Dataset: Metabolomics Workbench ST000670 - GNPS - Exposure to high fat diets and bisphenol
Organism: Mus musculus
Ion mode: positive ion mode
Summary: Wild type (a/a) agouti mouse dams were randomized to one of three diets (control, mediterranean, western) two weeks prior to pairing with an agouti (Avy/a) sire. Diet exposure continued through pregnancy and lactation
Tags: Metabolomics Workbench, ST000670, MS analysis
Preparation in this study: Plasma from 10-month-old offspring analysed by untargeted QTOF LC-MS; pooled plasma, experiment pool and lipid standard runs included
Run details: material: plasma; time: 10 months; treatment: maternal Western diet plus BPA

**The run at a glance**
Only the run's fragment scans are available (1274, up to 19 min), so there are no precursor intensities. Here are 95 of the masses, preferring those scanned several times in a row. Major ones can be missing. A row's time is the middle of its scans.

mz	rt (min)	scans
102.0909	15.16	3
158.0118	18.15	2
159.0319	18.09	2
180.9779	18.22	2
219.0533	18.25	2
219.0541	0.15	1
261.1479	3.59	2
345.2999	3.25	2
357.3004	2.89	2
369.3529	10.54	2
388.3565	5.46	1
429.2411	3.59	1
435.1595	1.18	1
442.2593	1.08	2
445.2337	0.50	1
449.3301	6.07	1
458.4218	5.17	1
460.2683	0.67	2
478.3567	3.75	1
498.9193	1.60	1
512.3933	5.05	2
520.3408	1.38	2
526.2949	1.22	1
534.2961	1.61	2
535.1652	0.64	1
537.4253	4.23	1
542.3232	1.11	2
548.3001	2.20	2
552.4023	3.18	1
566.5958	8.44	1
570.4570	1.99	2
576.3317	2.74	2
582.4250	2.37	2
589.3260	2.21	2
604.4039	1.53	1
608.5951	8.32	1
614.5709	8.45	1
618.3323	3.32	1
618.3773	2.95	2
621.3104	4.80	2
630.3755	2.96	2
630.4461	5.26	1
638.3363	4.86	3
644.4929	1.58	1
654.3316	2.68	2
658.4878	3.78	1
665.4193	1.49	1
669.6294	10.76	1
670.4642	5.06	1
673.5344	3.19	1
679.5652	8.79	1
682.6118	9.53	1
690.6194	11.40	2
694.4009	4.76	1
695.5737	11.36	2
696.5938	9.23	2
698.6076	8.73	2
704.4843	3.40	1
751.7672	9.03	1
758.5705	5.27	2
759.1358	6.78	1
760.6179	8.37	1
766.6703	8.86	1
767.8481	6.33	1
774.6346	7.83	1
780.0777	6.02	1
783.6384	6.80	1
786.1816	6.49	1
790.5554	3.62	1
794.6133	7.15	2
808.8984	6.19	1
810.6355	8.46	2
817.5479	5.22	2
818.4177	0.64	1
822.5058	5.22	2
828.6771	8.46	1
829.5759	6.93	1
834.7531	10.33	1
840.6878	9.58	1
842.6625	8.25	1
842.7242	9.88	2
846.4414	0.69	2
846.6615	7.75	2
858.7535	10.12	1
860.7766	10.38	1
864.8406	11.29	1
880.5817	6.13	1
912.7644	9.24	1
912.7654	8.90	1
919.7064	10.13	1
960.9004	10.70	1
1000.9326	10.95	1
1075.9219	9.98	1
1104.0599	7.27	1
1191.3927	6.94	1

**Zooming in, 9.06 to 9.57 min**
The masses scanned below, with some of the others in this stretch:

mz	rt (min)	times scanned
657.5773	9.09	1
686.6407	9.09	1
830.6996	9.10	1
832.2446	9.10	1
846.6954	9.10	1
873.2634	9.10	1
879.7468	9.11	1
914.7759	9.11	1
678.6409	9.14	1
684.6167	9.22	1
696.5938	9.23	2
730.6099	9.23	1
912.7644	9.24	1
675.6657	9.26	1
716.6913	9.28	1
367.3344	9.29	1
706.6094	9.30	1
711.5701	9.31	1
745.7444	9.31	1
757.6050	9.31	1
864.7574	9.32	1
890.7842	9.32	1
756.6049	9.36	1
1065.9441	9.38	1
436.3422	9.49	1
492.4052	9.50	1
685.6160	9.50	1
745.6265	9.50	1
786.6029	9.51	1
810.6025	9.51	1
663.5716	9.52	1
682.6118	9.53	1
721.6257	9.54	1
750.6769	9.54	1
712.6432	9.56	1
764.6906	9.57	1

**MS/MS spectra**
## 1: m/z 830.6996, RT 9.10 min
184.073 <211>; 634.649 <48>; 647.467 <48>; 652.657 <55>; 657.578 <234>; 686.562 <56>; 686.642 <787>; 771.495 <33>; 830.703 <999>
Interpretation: Probably PC O-40:1, C48H96NO7P, as [M+H]+. This scan alone may not settle the call.
Assigned peaks:
830.703 = C48H97NO7P+ (precursor)
634.649 = C42H84NO2+
184.073 = C5H15NO4P+

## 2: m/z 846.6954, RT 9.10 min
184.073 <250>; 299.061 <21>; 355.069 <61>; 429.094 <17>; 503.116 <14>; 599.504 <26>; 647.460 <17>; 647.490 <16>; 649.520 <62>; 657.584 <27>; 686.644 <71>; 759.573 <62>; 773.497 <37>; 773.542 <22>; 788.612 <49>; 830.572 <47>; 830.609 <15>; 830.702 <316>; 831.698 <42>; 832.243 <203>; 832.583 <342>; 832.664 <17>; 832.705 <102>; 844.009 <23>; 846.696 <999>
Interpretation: Level 3: PC 40:0 | C48H96NO8P | [M+H]+.
Assigned peaks:
846.696 = C48H97NO8P+ (precursor)
788.612 = C44H87NO8P+ (loss of C4H10)
686.644 = C45H84NO3+
649.520 = C36H74O7P+
647.460 = C35H68O8P+
184.073 = C5H15NO4P+

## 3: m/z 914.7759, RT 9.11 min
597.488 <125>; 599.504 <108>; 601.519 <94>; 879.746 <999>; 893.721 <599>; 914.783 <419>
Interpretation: Likely formula C57H100O7 ([M+NH4]+, ion C57H104NO7+). Likely class: Glycerolipids.
Assigned peaks:
914.783 = C57H104NO7+ (precursor)
879.746 = C57H99O6+ (loss of H2O + NH3)
601.519 = C39H69O4+
599.504 = C39H67O4+
597.488 = C39H65O4+

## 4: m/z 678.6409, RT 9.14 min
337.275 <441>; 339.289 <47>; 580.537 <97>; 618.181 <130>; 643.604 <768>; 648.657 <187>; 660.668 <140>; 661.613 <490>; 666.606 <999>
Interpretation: Composition C43H84NO4+; not identified further. Likely class: Glycerolipids. This scan alone may not settle the call.
Assigned peaks:
661.613 = C43H81O4+ (loss of NH3)
643.604 = C43H79O3+ (loss of H2O + NH3)
339.289 = C21H39O3+
337.275 = C21H37O3+

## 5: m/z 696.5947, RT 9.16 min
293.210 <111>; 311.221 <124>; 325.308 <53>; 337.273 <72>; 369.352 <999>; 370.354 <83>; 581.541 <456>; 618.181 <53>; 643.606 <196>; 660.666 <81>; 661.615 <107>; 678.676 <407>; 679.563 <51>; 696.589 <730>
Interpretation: Composition C45H78NO4+; not identified further. Likely class: Steroids and steroid derivatives.
Assigned peaks:
696.589 = C45H78NO4+ (precursor)
679.563 = C45H75O4+ (loss of NH3)
369.352 = C27H45+
337.273 = C21H37O3+
325.308 = C21H41O2+
311.221 = C18H31O4+
293.210 = C18H29O3+

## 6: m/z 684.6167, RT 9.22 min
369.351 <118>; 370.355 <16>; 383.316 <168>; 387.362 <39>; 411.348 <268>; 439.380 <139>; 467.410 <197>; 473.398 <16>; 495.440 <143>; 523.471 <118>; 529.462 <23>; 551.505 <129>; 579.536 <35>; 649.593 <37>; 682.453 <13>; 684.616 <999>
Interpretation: [M+NH4]+ of TG 38:0, C41H78O6 (rule-based lipid annotation).
Assigned peaks:
684.616 = C41H82NO6+ (precursor)
579.536 = C37H71O4+
551.505 = C35H67O4+
523.471 = C33H63O4+
495.440 = C31H59O4+
467.410 = C29H55O4+
439.380 = C27H51O4+
411.348 = C25H47O4+
383.316 = C23H43O4+
369.351 = C27H45+

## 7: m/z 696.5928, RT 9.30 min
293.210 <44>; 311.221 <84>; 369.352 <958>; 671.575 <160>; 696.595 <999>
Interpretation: Likely formula C45H74O4 ([M+NH4]+, ion C45H78NO4+). Likely class: Steroids and steroid derivatives.
Assigned peaks:
696.595 = C45H78NO4+ (precursor)
369.352 = C27H45+
311.221 = C18H31O4+
293.210 = C18H29O3+

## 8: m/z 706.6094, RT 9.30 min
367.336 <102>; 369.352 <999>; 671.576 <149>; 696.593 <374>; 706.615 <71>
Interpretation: Lipid CE 20:4;O (C47H76O3, [M+NH4]+); chains and positions are not fixed.
Assigned peaks:
706.615 = C47H80NO3+ (precursor)
671.576 = C47H75O2+ (loss of H2O + NH3)
369.352 = C27H45+
367.336 = C27H43+

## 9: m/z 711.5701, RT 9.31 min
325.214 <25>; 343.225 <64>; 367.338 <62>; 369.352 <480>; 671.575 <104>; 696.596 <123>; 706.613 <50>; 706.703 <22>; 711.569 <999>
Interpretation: Comes out with scan 8, and together they fit one molecule, C47H76O3, as [M+NH4]+ there and [M+Na]+ here. Probably CE 20:4;O, C47H76O3, as [M+Na]+.
Assigned peaks:
711.569 = C47H76NaO3+ (precursor)
367.338 = C27H43+

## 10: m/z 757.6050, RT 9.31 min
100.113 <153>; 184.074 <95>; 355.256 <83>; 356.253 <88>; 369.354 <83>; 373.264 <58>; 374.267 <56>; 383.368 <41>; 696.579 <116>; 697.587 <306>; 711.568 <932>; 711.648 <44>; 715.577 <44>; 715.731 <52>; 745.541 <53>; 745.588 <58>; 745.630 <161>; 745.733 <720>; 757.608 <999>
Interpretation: Neutral losses: C2H4O2 to 697.587. By mass alone: 100.113 C6H14N+.

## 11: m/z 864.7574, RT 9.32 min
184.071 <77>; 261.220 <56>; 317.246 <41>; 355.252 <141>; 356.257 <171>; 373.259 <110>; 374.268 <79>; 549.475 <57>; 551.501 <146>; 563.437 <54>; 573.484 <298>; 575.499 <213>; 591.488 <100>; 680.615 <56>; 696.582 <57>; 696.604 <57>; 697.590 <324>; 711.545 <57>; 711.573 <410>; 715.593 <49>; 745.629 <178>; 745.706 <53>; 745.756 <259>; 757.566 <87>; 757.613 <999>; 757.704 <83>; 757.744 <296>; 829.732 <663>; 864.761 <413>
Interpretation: Ion formula probably C53H102NO7+. This scan alone may not settle the call.
Assigned peaks:
864.761 = C53H102NO7+ (precursor)
829.732 = C53H97O6+ (loss of H2O + NH3)
757.744 = C51H97O3+
757.704 = C50H93O4+
745.706 = C49H93O4+
696.582 = C41H78NO7+
680.615 = C42H82NO5+
575.499 = C37H67O4+
551.501 = C35H67O4+
374.268 = C23H36NO3+
373.259 = C20H37O6+
356.257 = C23H34NO2+
317.246 = C21H33O2+
261.220 = C18H29O+

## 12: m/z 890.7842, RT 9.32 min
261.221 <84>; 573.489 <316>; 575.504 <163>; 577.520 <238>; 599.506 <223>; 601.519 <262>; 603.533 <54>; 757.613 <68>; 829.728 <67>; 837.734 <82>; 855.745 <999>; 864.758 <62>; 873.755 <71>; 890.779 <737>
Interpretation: Likely formula C55H100O7 ([M+NH4]+, ion C55H104NO7+). Likely class: Glycerolipids.
Assigned peaks:
890.779 = C55H104NO7+ (precursor)
873.755 = C55H101O7+ (loss of NH3)
864.758 = C53H102NO7+ (loss of C2H2)
855.745 = C55H99O6+ (loss of H2O + NH3)
837.734 = C55H97O5+ (loss of 2 H2O + NH3)
829.728 = C53H97O6+ (loss of C2H7NO)
603.533 = C39H71O4+
601.519 = C39H69O4+
577.520 = C37H69O4+
575.504 = C37H67O4+
573.489 = C37H65O4+
261.221 = C18H29O+

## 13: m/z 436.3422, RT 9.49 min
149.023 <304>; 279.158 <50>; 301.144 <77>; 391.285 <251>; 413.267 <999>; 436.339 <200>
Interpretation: Composition C26H46NO4+; not identified further. This scan alone may not settle the call. Much of the strong signal is not assigned to this ion.

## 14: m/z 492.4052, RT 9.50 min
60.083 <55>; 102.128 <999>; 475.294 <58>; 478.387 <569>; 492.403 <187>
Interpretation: Ion formula probably C30H54NO4+.
Assigned peaks:
492.403 = C30H54NO4+ (precursor)
478.387 = C29H52NO4+ (loss of CH2)
102.128 = C6H16N+

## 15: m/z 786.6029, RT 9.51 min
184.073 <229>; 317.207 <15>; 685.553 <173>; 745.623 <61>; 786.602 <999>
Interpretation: phosphatidylcholine; PC 36:2; C44H84NO8P; [M+H]+.
Assigned peaks:
786.602 = C44H85NO8P+ (precursor)
685.553 = C40H78O6P+
184.073 = C5H15NO4P+

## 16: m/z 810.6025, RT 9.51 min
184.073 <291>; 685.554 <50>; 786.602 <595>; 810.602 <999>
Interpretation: Ion formula probably C46H85NO8P+.

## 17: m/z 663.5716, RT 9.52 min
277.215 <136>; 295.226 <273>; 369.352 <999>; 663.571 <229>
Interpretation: Likely formula C45H74O3 ([M+H]+, ion C45H75O3+). Likely class: Steroids and steroid derivatives.
Assigned peaks:
663.571 = C45H75O3+ (precursor)
369.352 = C27H45+
295.226 = C18H31O3+
277.215 = C18H29O2+
Ranked candidates for C45H74O3 [M+H]+:
CCCCCc1oc(CCCCCCC(=O)OC2CCC3(C)C(=CCC4C3CCC3(C)C(C(C)CCCC(C)C)CCC43)C2)c(C)c1C 14%
not listed 86%

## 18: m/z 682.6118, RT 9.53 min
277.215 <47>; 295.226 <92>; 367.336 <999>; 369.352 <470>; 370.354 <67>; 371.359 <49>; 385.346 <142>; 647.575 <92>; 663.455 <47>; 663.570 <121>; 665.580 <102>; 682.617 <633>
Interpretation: Probably CE 18:2;O, C45H76O3, as [M+NH4]+.
Assigned peaks:
682.617 = C45H80NO3+ (precursor)
647.575 = C45H75O2+ (loss of H2O + NH3)
385.346 = C27H45O+
369.352 = C27H45+
367.336 = C27H43+
295.226 = C18H31O3+
277.215 = C18H29O2+

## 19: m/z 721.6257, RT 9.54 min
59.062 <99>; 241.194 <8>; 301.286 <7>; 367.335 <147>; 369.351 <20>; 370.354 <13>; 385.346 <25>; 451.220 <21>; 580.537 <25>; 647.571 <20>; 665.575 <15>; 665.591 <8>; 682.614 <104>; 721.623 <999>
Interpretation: Ion formula probably C47H81N2O3+. Another ion of the same compound would help confirm this.
Assigned peaks:
721.623 = C47H81N2O3+ (precursor)
682.614 = C45H80NO3+ (loss of C2HN)
665.591 = C45H77O3+ (loss of C2H4N2)
647.571 = C45H75O2+ (loss of C2H6N2O)
385.346 = C27H45O+
241.194 = C18H25+

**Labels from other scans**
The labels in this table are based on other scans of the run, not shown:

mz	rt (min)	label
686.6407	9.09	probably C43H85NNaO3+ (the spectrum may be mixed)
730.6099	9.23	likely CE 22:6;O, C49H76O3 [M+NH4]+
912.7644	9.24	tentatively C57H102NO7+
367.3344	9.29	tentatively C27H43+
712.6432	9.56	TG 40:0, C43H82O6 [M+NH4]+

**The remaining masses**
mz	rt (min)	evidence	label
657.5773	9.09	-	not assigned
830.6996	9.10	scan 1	likely PC O-40:1, C48H96NO7P [M+H]+
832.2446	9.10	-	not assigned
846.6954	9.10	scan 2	PC 40:0, C48H96NO8P [M+H]+
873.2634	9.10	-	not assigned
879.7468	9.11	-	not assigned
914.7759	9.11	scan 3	probably C57H100O7 [M+NH4]+
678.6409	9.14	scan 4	probably C43H84NO4+
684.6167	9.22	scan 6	TG 38:0, C41H78O6 [M+NH4]+
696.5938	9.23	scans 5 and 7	probably C45H74O4 [M+NH4]+
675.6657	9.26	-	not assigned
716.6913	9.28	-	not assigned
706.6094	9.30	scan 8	CE 20:4;O, C47H76O3 [M+NH4]+
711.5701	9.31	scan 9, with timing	probably [M+Na]+ of the molecule that gives 706.6094 (CE 20:4;O)
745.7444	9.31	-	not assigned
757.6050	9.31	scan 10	not assigned
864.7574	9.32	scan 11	tentatively C53H102NO7+
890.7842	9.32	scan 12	probably C55H100O7 [M+NH4]+
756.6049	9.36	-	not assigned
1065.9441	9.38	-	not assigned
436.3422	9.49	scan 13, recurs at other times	probably C26H46NO4+ (the spectrum may be mixed) (perhaps background, or a peak's tail)
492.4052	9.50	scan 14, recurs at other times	tentatively C30H54NO4+ (perhaps background, or a peak's tail)
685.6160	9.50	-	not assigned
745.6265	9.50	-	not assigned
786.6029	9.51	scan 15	PC 36:2, C44H84NO8P [M+H]+
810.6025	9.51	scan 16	tentatively C46H85NO8P+
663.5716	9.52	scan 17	probably C45H74O3 [M+H]+
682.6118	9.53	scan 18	likely CE 18:2;O, C45H76O3 [M+NH4]+
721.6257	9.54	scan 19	tentatively C47H81N2O3+
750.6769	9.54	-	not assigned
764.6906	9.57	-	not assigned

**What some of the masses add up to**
- At 9.30 min, 2 masses probably come from one molecule, CE 20:4;O (C47H76O3): 706.6094 [M+NH4]+ and 711.5701 [M+Na]+.